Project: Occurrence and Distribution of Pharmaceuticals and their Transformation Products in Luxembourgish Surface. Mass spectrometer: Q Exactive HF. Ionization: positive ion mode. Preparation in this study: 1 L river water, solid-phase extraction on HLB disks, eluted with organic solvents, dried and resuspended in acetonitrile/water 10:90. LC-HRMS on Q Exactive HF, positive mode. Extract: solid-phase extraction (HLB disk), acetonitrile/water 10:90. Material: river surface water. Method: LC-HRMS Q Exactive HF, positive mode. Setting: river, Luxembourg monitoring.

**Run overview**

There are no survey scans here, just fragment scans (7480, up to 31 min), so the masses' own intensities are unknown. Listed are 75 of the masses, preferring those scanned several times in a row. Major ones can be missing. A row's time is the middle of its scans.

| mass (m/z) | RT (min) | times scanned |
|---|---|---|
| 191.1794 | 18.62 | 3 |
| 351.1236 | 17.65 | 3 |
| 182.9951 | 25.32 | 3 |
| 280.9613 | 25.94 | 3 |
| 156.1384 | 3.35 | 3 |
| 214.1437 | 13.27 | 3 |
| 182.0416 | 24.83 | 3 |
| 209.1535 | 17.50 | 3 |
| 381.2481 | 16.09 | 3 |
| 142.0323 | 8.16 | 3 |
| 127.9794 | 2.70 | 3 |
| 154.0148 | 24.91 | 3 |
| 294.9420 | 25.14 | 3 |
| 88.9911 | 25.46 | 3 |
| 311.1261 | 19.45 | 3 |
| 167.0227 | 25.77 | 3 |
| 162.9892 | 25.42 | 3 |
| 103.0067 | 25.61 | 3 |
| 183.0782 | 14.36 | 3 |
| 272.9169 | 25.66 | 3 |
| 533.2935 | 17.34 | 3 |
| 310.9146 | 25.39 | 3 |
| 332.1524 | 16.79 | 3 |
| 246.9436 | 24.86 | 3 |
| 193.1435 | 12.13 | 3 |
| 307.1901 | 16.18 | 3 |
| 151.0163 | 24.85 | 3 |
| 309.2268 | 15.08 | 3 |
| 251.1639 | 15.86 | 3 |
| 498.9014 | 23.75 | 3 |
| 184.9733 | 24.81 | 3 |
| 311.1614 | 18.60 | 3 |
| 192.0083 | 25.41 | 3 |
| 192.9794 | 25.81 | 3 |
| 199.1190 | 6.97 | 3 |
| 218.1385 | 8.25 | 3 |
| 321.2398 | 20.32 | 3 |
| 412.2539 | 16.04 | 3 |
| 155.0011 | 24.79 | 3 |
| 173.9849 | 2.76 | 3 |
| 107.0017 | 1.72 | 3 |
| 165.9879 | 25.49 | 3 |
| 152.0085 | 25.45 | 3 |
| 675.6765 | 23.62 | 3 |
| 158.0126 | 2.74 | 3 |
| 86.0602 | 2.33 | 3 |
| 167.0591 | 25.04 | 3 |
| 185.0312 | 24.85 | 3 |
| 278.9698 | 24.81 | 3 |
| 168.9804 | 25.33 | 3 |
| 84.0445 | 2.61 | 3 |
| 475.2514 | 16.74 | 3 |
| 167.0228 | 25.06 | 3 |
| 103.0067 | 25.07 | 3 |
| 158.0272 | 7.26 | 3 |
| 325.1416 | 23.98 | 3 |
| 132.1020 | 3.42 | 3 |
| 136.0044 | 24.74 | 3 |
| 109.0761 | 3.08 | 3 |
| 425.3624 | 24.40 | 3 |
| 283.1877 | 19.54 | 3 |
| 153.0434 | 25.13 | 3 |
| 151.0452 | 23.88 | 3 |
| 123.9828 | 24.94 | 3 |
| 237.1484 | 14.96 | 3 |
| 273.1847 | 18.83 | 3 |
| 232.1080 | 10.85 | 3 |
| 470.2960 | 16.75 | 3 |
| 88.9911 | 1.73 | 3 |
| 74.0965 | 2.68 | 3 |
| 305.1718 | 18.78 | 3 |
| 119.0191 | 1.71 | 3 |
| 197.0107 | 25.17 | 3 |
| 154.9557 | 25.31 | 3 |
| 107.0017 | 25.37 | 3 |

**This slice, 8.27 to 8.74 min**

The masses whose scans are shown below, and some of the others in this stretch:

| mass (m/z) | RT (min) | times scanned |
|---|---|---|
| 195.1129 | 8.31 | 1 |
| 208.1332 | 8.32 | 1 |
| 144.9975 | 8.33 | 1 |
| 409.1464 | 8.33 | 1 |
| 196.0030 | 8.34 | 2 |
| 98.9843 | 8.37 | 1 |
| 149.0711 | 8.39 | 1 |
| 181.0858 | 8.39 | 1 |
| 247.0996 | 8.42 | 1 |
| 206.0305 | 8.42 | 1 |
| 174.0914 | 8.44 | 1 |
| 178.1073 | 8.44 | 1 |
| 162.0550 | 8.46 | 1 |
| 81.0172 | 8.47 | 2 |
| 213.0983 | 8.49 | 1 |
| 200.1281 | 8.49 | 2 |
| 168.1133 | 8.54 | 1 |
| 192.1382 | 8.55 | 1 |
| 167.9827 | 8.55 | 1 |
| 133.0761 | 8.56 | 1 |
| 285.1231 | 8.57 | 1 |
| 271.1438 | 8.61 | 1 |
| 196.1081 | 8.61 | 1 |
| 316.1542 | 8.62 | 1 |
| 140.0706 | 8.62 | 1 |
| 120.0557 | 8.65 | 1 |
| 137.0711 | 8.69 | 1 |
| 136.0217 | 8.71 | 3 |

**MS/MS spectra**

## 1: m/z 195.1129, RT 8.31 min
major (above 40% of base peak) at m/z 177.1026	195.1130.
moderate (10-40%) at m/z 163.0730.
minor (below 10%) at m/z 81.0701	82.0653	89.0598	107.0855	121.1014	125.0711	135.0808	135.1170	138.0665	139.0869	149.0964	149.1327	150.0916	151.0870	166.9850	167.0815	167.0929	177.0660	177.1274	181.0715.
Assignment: The ion is C10H15N2O2+. Estimated probability 0.99.
Peak assignments: 195.1130: C10H15N2O2+ precursor | 177.1026: C10H13N2O+ (loss of H2O) | 167.0815: C8H11N2O2+ (loss of C2H4) | 151.0870: C8H11N2O+ (loss of C2H4O) | 139.0869: C7H11N2O+ (loss of C3H4O)

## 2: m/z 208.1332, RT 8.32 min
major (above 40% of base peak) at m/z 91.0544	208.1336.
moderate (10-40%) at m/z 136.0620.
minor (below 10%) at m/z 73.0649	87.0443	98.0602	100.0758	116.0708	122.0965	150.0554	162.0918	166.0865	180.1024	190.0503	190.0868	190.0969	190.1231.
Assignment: The ion is C12H18NO2+. Estimated probability 1.00.
Peak assignments: 208.1336: C12H18NO2+ precursor | 166.0865: C9H12NO2+ (loss of C3H6) | 122.0965: C8H12N+ (loss of C4H6O2) | 116.0708: C5H10NO2+ (loss of C7H8) | 98.0602: C5H8NO+ | 91.0544: C7H7+ | 87.0443: C4H7O2+ | 73.0649: C4H9O+

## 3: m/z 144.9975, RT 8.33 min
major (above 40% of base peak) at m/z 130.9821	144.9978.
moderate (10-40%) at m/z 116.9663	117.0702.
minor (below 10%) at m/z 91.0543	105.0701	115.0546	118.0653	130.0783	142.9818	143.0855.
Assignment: Reads as inorganic or metal-containing ion. Estimated probability 0.80.

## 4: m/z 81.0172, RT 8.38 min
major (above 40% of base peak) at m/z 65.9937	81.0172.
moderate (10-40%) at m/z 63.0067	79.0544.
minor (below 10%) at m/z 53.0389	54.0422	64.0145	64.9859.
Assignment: Precursor loses H2O to 63.0067. Formula: undetermined. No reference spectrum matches.

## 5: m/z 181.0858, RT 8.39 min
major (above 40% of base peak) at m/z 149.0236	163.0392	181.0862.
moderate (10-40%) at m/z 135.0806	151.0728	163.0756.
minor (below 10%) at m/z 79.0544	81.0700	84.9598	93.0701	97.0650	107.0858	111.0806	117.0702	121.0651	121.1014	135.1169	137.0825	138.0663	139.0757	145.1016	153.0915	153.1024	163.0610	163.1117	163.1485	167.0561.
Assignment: The ion is C10H13O3+.

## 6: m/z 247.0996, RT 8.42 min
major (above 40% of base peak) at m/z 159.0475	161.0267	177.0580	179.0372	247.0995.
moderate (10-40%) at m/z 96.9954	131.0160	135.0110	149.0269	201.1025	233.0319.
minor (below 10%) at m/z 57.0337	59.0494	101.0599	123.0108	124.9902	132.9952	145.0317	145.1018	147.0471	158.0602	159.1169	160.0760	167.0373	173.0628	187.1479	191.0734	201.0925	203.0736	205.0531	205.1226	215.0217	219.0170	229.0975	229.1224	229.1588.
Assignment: Precursor loses C5H8 to 179.0372. Ranked ion formulas (unconfirmed): C11H19O4S+ 0.87. Top candidate: [M+H]+ of C11H18O4S. Under C11H19O4S+: assigned product ions: 205.0531 C8H13O4S+, 203.0736 C9H15O3S+, 191.0734 C8H15O3S+, 179.0372 C6H11O4S+, 177.0580 C7H13O3S+, 167.0373 C5H11O4S+, 161.0267 C6H9O3S+, 159.0475 C7H11O2S+, 149.0269 C5H9O3S+, 147.0471 C6H11O2S+, 135.0110 C4H7O3S+, 132.9952 C4H5O3S+, 131.0160 C5H7O2S+, 124.9902 C2H5O4S+, 123.0108 C3H7O3S+, 101.0599 C5H9O2+, 96.9954 CH5O3S+, 59.0494 C3H7O+. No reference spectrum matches.

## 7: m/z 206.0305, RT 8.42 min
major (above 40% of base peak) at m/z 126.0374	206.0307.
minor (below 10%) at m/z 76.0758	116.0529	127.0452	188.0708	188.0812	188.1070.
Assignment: Ion C7H12NO2S2+, likely [M+H]+ of C7H11NO2S2; structure open. Estimated probability 0.77.
Peak assignments: 206.0307: C7H12NO2S2+ precursor | 126.0374: C6H8NS+ (loss of CH4O2S) | 116.0529: C5H10NS+ (loss of C2H2O2S)

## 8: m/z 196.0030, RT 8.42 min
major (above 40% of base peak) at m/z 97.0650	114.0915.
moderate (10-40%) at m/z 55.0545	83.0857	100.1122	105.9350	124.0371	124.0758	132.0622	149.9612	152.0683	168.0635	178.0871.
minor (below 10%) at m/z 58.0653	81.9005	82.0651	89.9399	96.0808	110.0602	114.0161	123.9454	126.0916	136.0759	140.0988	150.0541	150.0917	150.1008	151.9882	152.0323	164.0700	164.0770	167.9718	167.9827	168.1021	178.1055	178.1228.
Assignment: Probably not a sample metabolite as such: iron adduct ion, FeC4H12O5+. This scan alone may not settle the call. Estimated probability 0.95.

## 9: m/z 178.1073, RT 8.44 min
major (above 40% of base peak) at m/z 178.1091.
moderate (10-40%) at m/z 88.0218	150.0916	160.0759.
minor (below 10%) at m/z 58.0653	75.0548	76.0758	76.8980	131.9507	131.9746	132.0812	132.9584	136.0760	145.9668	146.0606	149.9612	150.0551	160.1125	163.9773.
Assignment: Ion formula probably C7H16NO4+.

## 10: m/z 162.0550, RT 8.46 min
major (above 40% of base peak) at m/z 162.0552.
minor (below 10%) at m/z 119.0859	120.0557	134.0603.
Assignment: Ion C9H8NO2+, likely [M+H]+ of C9H7NO2; structure open.

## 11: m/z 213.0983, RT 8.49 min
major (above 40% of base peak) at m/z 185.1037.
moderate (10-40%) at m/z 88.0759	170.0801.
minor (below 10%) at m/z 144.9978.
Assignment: [M+H]+ of C8H12N4O3; best candidate, uncertain: CN(C=O)c1c(N)n(C)c(=O)n(C)c1=O. Estimated probability 0.69.
Ranked candidates for C8H12N4O3 [M+H]+: CN(C=O)c1c(N)n(C)c(=O)n(C)c1=O (69%) | not listed (31%)
Peak assignments: 185.1037: C7H13N4O2+ (loss of CO) | 170.0801: C6H10N4O2+• | 88.0759: C4H10NO+

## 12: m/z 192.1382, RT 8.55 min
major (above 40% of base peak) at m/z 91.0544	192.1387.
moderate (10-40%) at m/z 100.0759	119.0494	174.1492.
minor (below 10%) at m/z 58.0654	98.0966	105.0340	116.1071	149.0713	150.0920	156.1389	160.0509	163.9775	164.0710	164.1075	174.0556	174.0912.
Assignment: Ion C12H18NO+, likely [M+H]+ of C12H17NO; structure open. Estimated probability 0.75.
Peak assignments: 192.1387: C12H18NO+ precursor | 164.1075: C10H14NO+ (loss of C2H4) | 119.0494: C8H7O+ (loss of C4H11N) | 105.0340: C7H5O+ (loss of C5H13N) | 100.0759: C5H10NO+ (loss of C7H8) | 98.0966: C6H12N+ (loss of C6H6O) | 91.0544: C7H7+

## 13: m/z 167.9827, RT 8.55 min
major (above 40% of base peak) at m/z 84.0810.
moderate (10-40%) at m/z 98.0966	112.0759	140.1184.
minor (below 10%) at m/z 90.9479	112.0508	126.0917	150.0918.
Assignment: Reads as inorganic or metal-containing ion. This scan alone may not settle the call. Estimated probability 0.78.

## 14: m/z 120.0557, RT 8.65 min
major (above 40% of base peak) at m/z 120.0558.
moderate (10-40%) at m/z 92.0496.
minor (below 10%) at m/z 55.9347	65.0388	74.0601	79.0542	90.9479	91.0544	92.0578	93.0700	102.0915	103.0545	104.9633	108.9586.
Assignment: The ion is C6H6N3+.

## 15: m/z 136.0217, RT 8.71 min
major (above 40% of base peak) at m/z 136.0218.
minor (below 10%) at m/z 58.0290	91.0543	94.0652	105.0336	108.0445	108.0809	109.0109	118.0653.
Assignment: Ion formula probably C7H6NS+.

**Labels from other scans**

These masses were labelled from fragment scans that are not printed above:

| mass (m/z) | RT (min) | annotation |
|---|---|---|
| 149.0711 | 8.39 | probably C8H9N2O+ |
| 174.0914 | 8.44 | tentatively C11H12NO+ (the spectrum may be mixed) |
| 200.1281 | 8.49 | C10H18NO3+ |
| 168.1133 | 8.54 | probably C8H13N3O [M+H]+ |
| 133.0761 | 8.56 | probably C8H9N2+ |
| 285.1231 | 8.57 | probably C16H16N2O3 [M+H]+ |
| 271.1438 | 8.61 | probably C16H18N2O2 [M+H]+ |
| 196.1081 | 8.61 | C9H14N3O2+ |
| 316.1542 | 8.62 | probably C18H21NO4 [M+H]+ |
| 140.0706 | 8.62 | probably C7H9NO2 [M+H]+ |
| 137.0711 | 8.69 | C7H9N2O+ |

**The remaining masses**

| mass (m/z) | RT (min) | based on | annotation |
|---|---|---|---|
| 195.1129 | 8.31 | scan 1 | C10H15N2O2+ |
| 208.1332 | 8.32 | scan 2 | C12H18NO2+ |
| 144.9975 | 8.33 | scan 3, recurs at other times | probably an inorganic or metal-containing ion (perhaps background, or a peak's tail) |
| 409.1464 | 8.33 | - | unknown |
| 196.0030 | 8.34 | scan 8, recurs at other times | probably an iron adduct ion (perhaps background, or a peak's tail) |
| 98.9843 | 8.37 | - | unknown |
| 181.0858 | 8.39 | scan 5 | probably C10H13O3+ |
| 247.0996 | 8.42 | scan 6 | unknown |
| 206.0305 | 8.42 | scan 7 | probably C7H11NO2S2 [M+H]+ |
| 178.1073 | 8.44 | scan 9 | tentatively C7H16NO4+ |
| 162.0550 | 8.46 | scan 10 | probably C9H7NO2 [M+H]+ |
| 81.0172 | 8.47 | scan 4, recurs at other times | unknown (perhaps background, or a peak's tail) |
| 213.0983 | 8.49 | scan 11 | tentatively CN(C=O)c1c(N)n(C)c(=O)n(C)c1=O, C8H12N4O3 [M+H]+ |
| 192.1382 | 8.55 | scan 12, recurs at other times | probably C12H17NO [M+H]+ (perhaps background, or a peak's tail) |
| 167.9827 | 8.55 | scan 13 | probably an inorganic or metal-containing ion |
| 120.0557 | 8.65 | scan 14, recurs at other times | probably C6H6N3+ (perhaps background, or a peak's tail) |
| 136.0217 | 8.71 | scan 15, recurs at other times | tentatively C7H6NS+ (perhaps background, or a peak's tail) |